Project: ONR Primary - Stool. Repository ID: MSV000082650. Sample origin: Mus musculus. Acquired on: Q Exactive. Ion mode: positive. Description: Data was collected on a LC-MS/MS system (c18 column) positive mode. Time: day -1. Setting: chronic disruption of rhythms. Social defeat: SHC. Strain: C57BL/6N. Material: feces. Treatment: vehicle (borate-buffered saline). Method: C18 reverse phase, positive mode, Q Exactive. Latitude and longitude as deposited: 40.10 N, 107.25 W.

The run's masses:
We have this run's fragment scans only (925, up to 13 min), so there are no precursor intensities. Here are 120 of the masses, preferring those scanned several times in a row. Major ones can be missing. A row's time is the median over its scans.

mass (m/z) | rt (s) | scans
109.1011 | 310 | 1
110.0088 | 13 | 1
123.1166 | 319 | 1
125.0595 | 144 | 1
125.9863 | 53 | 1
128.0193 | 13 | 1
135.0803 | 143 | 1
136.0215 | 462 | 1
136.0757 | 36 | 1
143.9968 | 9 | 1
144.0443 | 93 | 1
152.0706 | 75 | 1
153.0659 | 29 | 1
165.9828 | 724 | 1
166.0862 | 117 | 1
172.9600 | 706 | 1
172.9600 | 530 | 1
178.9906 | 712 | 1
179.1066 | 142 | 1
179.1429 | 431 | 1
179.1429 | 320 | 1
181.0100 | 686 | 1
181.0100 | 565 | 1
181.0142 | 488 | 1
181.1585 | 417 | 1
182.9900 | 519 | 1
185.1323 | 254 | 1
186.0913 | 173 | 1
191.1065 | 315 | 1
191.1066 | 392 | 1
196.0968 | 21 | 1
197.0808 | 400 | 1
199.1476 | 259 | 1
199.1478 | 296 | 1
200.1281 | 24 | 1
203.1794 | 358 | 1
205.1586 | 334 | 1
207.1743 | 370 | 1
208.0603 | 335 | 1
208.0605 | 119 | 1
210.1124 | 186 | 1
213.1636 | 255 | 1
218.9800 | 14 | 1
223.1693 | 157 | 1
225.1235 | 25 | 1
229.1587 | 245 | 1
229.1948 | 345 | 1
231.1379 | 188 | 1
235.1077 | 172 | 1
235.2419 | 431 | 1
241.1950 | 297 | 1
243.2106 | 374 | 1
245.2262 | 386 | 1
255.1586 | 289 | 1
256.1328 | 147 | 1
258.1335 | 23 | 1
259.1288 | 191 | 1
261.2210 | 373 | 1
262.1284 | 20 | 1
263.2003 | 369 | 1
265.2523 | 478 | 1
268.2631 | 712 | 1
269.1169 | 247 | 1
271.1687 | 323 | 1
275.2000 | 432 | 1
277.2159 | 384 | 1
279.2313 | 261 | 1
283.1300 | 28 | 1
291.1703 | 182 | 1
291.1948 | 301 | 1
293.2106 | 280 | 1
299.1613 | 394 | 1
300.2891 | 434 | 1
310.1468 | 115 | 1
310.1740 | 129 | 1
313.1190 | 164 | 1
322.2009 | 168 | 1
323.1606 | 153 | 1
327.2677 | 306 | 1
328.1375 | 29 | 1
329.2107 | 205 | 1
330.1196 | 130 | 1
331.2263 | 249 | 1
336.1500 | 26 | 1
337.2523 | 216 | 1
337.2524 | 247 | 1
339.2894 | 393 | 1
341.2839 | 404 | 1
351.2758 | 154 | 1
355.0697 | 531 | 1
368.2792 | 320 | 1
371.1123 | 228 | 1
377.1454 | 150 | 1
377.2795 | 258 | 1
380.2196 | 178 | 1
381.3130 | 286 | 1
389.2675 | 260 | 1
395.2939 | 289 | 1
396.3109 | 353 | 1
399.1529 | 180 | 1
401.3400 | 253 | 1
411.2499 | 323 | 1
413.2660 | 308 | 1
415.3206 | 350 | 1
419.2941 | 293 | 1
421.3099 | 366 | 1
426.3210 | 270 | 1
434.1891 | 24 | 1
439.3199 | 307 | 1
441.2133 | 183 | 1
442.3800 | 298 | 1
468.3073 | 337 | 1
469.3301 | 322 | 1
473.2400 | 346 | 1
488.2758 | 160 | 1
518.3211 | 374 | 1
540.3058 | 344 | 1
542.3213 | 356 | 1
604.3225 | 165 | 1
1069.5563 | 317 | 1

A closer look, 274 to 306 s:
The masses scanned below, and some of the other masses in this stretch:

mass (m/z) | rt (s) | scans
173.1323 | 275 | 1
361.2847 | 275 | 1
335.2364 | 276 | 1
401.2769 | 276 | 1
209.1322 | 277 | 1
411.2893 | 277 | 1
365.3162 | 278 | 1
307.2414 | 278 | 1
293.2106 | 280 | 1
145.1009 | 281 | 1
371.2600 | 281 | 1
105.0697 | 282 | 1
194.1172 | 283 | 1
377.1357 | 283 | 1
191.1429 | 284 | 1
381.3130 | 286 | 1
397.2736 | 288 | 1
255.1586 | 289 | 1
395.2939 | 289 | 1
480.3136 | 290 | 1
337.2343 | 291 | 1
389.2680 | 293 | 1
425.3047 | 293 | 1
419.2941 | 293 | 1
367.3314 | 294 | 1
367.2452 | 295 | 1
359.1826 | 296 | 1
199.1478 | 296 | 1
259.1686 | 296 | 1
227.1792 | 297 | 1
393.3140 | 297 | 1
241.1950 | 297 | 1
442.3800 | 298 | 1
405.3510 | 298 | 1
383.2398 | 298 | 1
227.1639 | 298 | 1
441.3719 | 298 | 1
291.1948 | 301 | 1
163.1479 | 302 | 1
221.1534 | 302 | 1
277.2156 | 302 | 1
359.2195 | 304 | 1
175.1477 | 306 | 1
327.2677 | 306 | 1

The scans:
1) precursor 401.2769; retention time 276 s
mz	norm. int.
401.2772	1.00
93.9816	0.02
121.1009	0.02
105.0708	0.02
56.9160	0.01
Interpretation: C22H38N2NaO3+; most likely C22H38N2O3 as [M+Na]+. No structure assigned. Another ion of the same compound would help confirm this. Estimated probability 0.76.
Peak formulas, by exact mass:
  m/z 401.2772 precursor
  m/z 121.1009 C9H13+
  m/z 105.0708 C8H9+

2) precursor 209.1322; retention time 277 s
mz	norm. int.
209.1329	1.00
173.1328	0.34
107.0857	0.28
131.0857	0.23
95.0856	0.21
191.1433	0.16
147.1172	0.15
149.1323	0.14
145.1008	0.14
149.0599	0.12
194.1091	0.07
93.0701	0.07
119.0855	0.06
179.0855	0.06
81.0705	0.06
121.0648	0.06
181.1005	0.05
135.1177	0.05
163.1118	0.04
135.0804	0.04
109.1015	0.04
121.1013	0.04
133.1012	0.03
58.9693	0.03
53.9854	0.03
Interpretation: Best ion formula, uncertain: C16H17+. This scan alone may not settle the call. Estimated probability 0.81.
Peak formulas, by exact mass:
  m/z 209.1329 precursor
  m/z 194.1091 C15H14+•
  m/z 181.1005 C14H13+ (loss of C2H4)
  m/z 179.0855 C14H11+ (loss of C2H6)
  m/z 145.1008 C11H13+ (loss of C5H4)
  m/z 133.1012 C10H13+ (loss of C6H4)
  m/z 131.0857 C10H11+ (loss of C6H6)
  m/z 121.1013 C9H13+ (loss of C7H4)
  m/z 119.0855 C9H11+ (loss of C7H6)
  m/z 109.1015 C8H13+
  m/z 107.0857 C8H11+
  m/z 95.0856 C7H11+
  m/z 93.0701 C7H9+
  m/z 81.0705 C6H9+
Chance of each structure for C16H16 [M+H]+:
  10% cyclohexadecaoctaene, C1=CC=CC=CC=CC=CC=CC=CC=C1
  90% not listed

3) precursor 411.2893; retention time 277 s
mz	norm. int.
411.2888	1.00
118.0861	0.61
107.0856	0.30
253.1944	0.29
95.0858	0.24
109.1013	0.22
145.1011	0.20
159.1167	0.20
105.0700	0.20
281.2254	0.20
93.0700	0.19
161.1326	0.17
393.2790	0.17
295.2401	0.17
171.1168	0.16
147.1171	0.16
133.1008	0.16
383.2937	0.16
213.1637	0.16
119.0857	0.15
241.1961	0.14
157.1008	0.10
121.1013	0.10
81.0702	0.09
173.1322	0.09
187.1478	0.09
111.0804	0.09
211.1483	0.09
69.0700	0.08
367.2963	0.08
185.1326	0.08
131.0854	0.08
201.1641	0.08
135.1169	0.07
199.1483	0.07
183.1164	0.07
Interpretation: Best ion formula, uncertain: C27H39O3+. Estimated probability 0.74.
Peak formulas, by exact mass:
  m/z 411.2888 precursor
  m/z 393.2790 C27H37O2+ (loss of H2O)
  m/z 383.2937 C26H39O2+ (loss of CO)
  m/z 281.2254 C21H29+
  m/z 253.1944 C19H25+
  m/z 241.1961 C18H25+
  m/z 213.1637 C16H21+
  m/z 211.1483 C16H19+
  m/z 201.1641 C15H21+
  m/z 199.1483 C15H19+
  m/z 187.1478 C14H19+
  m/z 185.1326 C14H17+
  m/z 183.1164 C14H15+
  m/z 173.1322 C13H17+
  m/z 171.1168 C13H15+
  m/z 161.1326 C12H17+
  m/z 159.1167 C12H15+
  m/z 157.1008 C12H13+
  m/z 147.1171 C11H15+
  m/z 145.1011 C11H13+
  m/z 135.1169 C10H15+
  m/z 133.1008 C10H13+
  m/z 131.0854 C10H11+
  m/z 121.1013 C9H13+
  m/z 119.0857 C9H11+
  m/z 111.0804 C7H11O+
  m/z 109.1013 C8H13+
  m/z 107.0856 C8H11+
  m/z 105.0700 C8H9+
  m/z 95.0858 C7H11+
  m/z 93.0700 C7H9+
  m/z 81.0702 C6H9+
  m/z 69.0700 C5H9+

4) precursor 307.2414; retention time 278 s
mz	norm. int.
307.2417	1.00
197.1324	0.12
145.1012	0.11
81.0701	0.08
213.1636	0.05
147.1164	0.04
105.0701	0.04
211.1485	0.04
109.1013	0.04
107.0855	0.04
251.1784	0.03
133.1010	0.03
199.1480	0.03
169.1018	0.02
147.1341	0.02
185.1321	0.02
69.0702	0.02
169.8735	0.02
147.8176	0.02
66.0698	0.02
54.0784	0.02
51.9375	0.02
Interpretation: Best ion formula, uncertain: C23H31+. Estimated probability 0.76.
Peak formulas, by exact mass:
  m/z 307.2417 precursor
  m/z 213.1636 C16H21+ (loss of C7H10)
  m/z 211.1485 C16H19+ (loss of C7H12)
  m/z 199.1480 C15H19+
  m/z 197.1324 C15H17+
  m/z 185.1321 C14H17+
  m/z 169.1018 C13H13+
  m/z 147.1164 C11H15+
  m/z 145.1012 C11H13+
  m/z 133.1010 C10H13+
  m/z 109.1013 C8H13+
  m/z 107.0855 C8H11+
  m/z 105.0701 C8H9+
  m/z 81.0701 C6H9+
  m/z 69.0702 C5H9+

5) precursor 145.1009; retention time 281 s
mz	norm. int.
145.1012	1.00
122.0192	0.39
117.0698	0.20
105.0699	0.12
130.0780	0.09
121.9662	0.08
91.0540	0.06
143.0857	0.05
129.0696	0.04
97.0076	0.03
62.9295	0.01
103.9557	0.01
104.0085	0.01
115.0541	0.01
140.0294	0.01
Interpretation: Ion formula C11H13+; adduct and structure open.

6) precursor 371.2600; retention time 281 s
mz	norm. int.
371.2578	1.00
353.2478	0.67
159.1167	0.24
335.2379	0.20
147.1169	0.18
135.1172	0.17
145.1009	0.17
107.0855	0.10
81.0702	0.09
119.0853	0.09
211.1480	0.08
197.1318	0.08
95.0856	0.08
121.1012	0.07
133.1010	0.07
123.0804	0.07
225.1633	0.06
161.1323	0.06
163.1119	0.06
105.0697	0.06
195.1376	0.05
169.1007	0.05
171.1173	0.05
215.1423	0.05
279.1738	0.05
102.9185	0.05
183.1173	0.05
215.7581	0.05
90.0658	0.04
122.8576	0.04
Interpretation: Low-mass fragments fit 171.1173 C13H15+, 169.1007 C13H13+, 163.1119 C11H15O+, 161.1323 C12H17+, 159.1167 C12H15+, 147.1169 C11H15+, 145.1009 C11H13+, 135.1172 C10H15+, 133.1010 C10H13+, 123.0804 C8H11O+, 121.1012 C9H13+, 119.0853 C9H11+, 107.0855 C8H11+, 105.0697 C8H9+, 95.0856 C7H11+, 81.0702 C6H9+.

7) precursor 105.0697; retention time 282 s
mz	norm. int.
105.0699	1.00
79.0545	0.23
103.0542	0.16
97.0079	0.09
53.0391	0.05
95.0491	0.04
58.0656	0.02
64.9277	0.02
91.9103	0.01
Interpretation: Ion formula C8H9+; adduct and structure open.

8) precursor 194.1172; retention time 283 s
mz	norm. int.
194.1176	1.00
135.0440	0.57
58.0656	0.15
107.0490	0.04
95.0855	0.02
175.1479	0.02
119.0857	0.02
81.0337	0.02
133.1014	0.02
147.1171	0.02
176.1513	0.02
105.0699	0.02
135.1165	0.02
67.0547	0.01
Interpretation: [M]+ of C11H16NO2; best candidate, uncertain: (4-carboxyphenyl)methyl-trimethylazanium, C[N+](C)(C)Cc1ccc(C(=O)O)cc1. Estimated probability 0.56.
Peak formulas, by exact mass:
  m/z 194.1176 precursor
  m/z 135.0440 C8H7O2+ (loss of C3H9N)
  m/z 107.0490 C7H7O+ (loss of C4H9NO)
  m/z 58.0656 C3H8N+
Chance of each structure for C11H16NO2 [M]+:
  56% (4-carboxyphenyl)methyl-trimethylazanium, C[N+](C)(C)Cc1ccc(C(=O)O)cc1
  6% (3-carboxyphenyl)methyl-trimethylazanium, C[N+](C)(C)Cc1cccc(C(=O)O)c1
  38% not listed

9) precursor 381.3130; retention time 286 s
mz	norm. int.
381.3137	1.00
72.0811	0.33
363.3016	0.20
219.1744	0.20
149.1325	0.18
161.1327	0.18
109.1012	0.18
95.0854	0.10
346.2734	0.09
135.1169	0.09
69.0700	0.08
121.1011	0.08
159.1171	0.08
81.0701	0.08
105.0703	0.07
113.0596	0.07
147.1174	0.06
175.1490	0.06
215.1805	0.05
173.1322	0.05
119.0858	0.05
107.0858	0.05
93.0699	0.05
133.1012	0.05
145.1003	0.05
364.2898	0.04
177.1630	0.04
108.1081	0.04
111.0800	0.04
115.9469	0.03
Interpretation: Best ion formula, uncertain: C27H41O+. This scan alone may not settle the call. Estimated probability 0.60.
Peak formulas, by exact mass:
  m/z 381.3137 precursor
  m/z 219.1744 C15H23O+
  m/z 215.1805 C16H23+
  m/z 177.1630 C13H21+
  m/z 175.1490 C13H19+
  m/z 173.1322 C13H17+
  m/z 161.1327 C12H17+
  m/z 159.1171 C12H15+
  m/z 149.1325 C11H17+
  m/z 147.1174 C11H15+
  m/z 145.1003 C11H13+
  m/z 135.1169 C10H15+
  m/z 133.1012 C10H13+
  m/z 121.1011 C9H13+
  m/z 119.0858 C9H11+
  m/z 111.0800 C7H11O+
  m/z 109.1012 C8H13+
  m/z 107.0858 C8H11+
  m/z 105.0703 C8H9+
  m/z 95.0854 C7H11+
  m/z 93.0699 C7H9+
  m/z 81.0701 C6H9+
  m/z 69.0700 C5H9+

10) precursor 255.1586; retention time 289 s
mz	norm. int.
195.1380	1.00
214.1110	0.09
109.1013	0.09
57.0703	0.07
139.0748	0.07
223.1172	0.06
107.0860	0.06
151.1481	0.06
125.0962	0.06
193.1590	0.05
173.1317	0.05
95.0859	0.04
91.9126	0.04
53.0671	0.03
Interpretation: C14H23O4+; most likely C14H22O4 as [M+H]+. No structure assigned. Estimated probability 0.86.
Peak formulas, by exact mass:
  m/z 195.1380 C12H19O2+ (loss of C2H4O2)
  m/z 193.1590 C13H21O+ (loss of CH2O3)
  m/z 173.1317 C13H17+
  m/z 151.1481 C11H19+
  m/z 139.0748 C8H11O2+
  m/z 125.0962 C8H13O+
  m/z 109.1013 C8H13+
  m/z 107.0860 C8H11+
  m/z 95.0859 C7H11+
  m/z 57.0703 C4H9+

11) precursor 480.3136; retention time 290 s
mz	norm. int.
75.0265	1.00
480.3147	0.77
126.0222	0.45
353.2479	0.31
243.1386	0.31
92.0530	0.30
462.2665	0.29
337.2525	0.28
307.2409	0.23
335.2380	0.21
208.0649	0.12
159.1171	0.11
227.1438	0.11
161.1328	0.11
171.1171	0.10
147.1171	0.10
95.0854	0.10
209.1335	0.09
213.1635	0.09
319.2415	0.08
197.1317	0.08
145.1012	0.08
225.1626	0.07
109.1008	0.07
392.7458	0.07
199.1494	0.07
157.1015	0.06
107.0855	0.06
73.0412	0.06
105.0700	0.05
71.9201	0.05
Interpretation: C27H46NO4S+; most likely C27H45NO4S as [M+H]+. No structure assigned. Estimated probability 0.90.
Peak formulas, by exact mass:
  m/z 480.3147 precursor
  m/z 353.2479 C24H33O2+
  m/z 337.2525 C24H33O+
  m/z 335.2380 C24H31O+
  m/z 319.2415 C24H31+
  m/z 243.1386 C16H19O2+
  m/z 227.1438 C16H19O+
  m/z 213.1635 C16H21+
  m/z 209.1335 C16H17+
  m/z 197.1317 C15H17+
  m/z 171.1171 C13H15+
  m/z 161.1328 C12H17+
  m/z 159.1171 C12H15+
  m/z 157.1015 C12H13+
  m/z 147.1171 C11H15+
  m/z 145.1012 C11H13+
  m/z 126.0222 C2H8NO3S+
  m/z 109.1008 C8H13+
  m/z 107.0855 C8H11+
  m/z 105.0700 C8H9+
  m/z 95.0854 C7H11+
  m/z 92.0530 C3H10NS+
  m/z 75.0265 C3H7S+
Chance of each structure for C27H45NO4S [M+H]+:
  22% CSCCNC(=O)CCC(C)C1CCC2C3C(O)CC4CC(O)CCC4(C)C3CC(=O)C12C (in silico)
  78% not listed

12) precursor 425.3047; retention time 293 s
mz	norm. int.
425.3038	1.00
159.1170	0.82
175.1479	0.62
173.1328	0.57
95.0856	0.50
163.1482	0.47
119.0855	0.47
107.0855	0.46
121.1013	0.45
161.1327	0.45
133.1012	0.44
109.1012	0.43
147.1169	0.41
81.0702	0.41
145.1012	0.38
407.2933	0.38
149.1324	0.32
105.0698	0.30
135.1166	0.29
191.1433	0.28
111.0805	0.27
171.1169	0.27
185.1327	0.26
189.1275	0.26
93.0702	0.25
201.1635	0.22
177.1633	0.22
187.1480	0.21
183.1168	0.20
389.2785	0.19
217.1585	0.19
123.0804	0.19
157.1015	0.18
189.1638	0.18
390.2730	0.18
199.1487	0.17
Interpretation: Level 3: related to the [M+H-H2O]+ ion of enoxolone, CC1(C(=O)O)CCC2(C)CCC3(C)C(=CC(=O)C4C5(C)CCC(O)C(C)(C)C5CCC43C)C2C1, with -C2H4 (-28.0313 Da). That gives C28H41O3+. Treat the relationship as a lead only.
Peak formulas, by exact mass:
  m/z 425.3038 precursor
  m/z 407.2933 C28H39O2+ (loss of H2O)
  m/z 217.1585 C15H21O+
  m/z 201.1635 C15H21+
  m/z 199.1487 C15H19+
  m/z 189.1638 C14H21+
  m/z 189.1275 C13H17O+
  m/z 187.1480 C14H19+
  m/z 185.1327 C14H17+
  m/z 183.1168 C14H15+
  m/z 175.1479 C13H19+
  m/z 173.1328 C13H17+
  m/z 171.1169 C13H15+
  m/z 163.1482 C12H19+
  m/z 161.1327 C12H17+
  m/z 159.1170 C12H15+
  m/z 157.1015 C12H13+
  m/z 149.1324 C11H17+
  m/z 147.1169 C11H15+
  m/z 145.1012 C11H13+
  m/z 135.1166 C10H15+
  m/z 133.1012 C10H13+
  m/z 121.1013 C9H13+
  m/z 119.0855 C9H11+
  m/z 109.1012 C8H13+
  m/z 107.0855 C8H11+
  m/z 105.0698 C8H9+
  m/z 95.0856 C7H11+
  m/z 93.0702 C7H9+
  m/z 81.0702 C6H9+

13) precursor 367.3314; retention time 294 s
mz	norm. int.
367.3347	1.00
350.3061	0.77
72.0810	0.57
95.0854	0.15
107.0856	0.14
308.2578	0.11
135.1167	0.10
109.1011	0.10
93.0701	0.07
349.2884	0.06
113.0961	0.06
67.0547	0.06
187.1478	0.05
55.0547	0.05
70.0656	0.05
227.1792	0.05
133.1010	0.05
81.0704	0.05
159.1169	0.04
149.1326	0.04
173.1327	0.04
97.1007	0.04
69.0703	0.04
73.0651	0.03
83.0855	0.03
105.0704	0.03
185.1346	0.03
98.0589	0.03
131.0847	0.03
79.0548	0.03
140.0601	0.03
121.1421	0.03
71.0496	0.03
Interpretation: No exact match. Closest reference: FA 15:1 amide of putrescine ([M+H]+ 311.3057), shifted by +56.0262 (+C3H4O). Ion C22H43N2O2+, neutral C22H42N2O2. The formula is firmer than the structure.
Peak formulas, by exact mass:
  m/z 367.3347 precursor
  m/z 350.3061 C22H40NO2+ (loss of NH3)
  m/z 308.2578 C19H34NO2+ (loss of C3H9N)
  m/z 149.1326 C11H17+
  m/z 135.1167 C10H15+
  m/z 113.0961 C7H13O+
  m/z 109.1011 C8H13+
  m/z 107.0856 C8H11+
  m/z 97.1007 C7H13+
  m/z 95.0854 C7H11+
  m/z 93.0701 C7H9+
  m/z 83.0855 C6H11+
  m/z 81.0704 C6H9+
  m/z 79.0548 C6H7+
  m/z 72.0810 C4H10N+
  m/z 71.0496 C4H7O+
  m/z 70.0656 C4H8N+
  m/z 69.0703 C5H9+
  m/z 67.0547 C5H7+
  m/z 55.0547 C4H7+

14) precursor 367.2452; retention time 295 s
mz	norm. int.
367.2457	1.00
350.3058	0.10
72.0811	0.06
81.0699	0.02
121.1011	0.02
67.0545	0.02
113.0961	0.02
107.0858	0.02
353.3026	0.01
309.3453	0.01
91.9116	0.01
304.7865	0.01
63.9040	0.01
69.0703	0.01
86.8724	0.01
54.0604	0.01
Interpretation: Best ion formula, uncertain: C19H36NaO5+. This scan alone may not settle the call.

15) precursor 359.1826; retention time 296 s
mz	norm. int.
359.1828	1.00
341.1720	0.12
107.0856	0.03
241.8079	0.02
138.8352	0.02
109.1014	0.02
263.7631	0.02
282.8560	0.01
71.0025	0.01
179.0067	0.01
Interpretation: Best ion formula, uncertain: C19H28NaO5+. Estimated probability 0.83.
Peak formulas, by exact mass:
  m/z 359.1828 precursor
  m/z 341.1720 C19H26NaO4+ (loss of H2O)
  m/z 109.1014 C8H13+
  m/z 107.0856 C8H11+

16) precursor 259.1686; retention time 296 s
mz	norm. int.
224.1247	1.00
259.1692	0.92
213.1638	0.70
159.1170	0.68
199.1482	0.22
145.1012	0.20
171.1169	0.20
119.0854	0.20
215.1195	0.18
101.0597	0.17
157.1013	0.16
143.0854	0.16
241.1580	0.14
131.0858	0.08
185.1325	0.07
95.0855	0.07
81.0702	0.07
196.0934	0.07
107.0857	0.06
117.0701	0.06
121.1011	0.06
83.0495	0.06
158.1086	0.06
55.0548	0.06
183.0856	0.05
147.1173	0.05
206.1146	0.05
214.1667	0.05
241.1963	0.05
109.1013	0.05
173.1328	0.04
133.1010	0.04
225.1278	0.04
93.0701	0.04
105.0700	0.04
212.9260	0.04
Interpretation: Ion formula C17H23O2+; adduct and structure open. Estimated probability 0.99.
Peak formulas, by exact mass:
  m/z 259.1692 precursor
  m/z 241.1580 C17H21O+ (loss of H2O)
  m/z 213.1638 C16H21+ (loss of CH2O2)
  m/z 199.1482 C15H19+ (loss of C2H4O2)
  m/z 185.1325 C14H17+ (loss of C3H6O2)
  m/z 173.1328 C13H17+ (loss of C4H6O2)
  m/z 171.1169 C13H15+ (loss of C4H8O2)
  m/z 159.1170 C12H15+
  m/z 157.1013 C12H13+
  m/z 147.1173 C11H15+
  m/z 145.1012 C11H13+
  m/z 143.0854 C11H11+
  m/z 133.1010 C10H13+
  m/z 131.0858 C10H11+
  m/z 121.1011 C9H13+
  m/z 119.0854 C9H11+
  m/z 117.0701 C9H9+
  m/z 109.1013 C8H13+
  m/z 107.0857 C8H11+
  m/z 101.0597 C5H9O2+
  m/z 95.0855 C7H11+
  m/z 83.0495 C5H7O+
  m/z 81.0702 C6H9+
  m/z 55.0548 C4H7+

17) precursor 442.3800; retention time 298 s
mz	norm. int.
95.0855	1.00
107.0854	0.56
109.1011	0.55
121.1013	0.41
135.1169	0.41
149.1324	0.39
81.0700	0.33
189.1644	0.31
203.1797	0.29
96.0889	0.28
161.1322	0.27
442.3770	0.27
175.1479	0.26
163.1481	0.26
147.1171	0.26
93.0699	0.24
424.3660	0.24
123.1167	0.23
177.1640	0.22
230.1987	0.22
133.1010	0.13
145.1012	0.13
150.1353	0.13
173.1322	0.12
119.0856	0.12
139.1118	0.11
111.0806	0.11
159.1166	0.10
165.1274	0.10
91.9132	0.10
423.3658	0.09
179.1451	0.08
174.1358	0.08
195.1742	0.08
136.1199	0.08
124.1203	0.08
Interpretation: Low-mass fragments fit 173.1322 C13H17+, 165.1274 C11H17O+, 163.1481 C12H19+, 161.1322 C12H17+, 159.1166 C12H15+, 149.1324 C11H17+, 147.1171 C11H15+, 145.1012 C11H13+, 139.1118 C9H15O+, 135.1169 C10H15+, 133.1010 C10H13+, 123.1167 C9H15+, 121.1013 C9H13+, 119.0856 C9H11+, 111.0806 C7H11O+, 109.1011 C8H13+, 107.0854 C8H11+, 95.0855 C7H11+, 93.0699 C7H9+, 81.0700 C6H9+.

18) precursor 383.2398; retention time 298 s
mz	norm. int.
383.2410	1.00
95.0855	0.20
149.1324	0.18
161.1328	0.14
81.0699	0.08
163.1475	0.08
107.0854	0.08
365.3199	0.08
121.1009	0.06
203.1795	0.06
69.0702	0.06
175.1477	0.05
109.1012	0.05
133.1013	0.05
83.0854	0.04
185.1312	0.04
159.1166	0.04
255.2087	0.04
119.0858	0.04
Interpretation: Candidate ion formulas, none certain: C19H36NaO6+ 0.18; C25H35OS+ 0.13. Low-mass fragments fit 161.1328 C12H17+, 159.1166 C12H15+, 149.1324 C11H17+, 133.1013 C10H13+, 121.1009 C9H13+, 119.0858 C9H11+, 109.1012 C8H13+, 107.0854 C8H11+, 95.0855 C7H11+, 83.0854 C6H11+, 81.0699 C6H9+, 69.0702 C5H9+.

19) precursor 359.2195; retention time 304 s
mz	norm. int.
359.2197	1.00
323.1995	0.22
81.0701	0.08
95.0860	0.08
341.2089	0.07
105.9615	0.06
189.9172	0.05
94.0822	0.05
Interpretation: C20H32NaO4+; most likely C20H32O4 as [M+Na]+. No structure assigned. Estimated probability 0.95.
Peak formulas, by exact mass:
  m/z 359.2197 precursor
  m/z 341.2089 C20H30NaO3+ (loss of H2O)
  m/z 95.0860 C7H11+
  m/z 81.0701 C6H9+
Chance of each structure for C20H32O4 [M+Na]+:
  48% Prostaglandin A1, CCCCCC(O)C=CC1C=CC(=O)C1CCCCCCC(=O)O
  11% PGB1, CCCCCC(O)C=CC1=C(CCCCCCC(=O)O)C(=O)CC1
  41% not listed

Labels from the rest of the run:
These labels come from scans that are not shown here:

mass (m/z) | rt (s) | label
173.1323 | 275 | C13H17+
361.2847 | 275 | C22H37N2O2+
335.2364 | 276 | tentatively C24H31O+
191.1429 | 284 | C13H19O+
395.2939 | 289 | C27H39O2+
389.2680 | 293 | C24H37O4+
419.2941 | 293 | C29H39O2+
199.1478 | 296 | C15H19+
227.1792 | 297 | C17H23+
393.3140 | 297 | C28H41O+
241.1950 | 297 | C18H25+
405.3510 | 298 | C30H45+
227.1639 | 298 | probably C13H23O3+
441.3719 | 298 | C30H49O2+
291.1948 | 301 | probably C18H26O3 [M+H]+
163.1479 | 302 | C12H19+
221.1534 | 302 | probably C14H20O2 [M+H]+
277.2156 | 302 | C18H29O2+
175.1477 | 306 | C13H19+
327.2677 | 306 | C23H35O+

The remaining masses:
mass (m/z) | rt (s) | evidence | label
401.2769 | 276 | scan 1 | probably C22H38N2O3 [M+Na]+
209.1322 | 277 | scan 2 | tentatively C16H17+
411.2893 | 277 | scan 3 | tentatively C27H39O3+
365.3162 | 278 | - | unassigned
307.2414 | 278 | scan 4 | tentatively C23H31+
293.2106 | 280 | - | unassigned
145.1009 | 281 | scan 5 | probably C11H13+
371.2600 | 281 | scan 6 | unassigned
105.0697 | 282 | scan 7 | probably C8H9+
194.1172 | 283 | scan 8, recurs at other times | tentatively (4-carboxyphenyl)methyl-trimethylazanium, C11H16NO2 [M]+, usually a lab contaminant (perhaps background, or a peak's tail)
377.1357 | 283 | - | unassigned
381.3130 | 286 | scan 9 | tentatively C27H41O+
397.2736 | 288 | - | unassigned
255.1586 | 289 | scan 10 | probably C14H22O4 [M+H]+
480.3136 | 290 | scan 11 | probably C27H45NO4S [M+H]+
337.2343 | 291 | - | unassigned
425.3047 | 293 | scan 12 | C28H41O3+
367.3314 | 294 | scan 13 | probably C22H42N2O2 [M+H]+
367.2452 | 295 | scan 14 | tentatively C19H36NaO5+
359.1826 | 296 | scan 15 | tentatively C19H28NaO5+
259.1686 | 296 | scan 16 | C17H23O2+
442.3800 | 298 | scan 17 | unassigned
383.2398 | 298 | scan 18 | unassigned
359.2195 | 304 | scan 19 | probably C20H32O4 [M+Na]+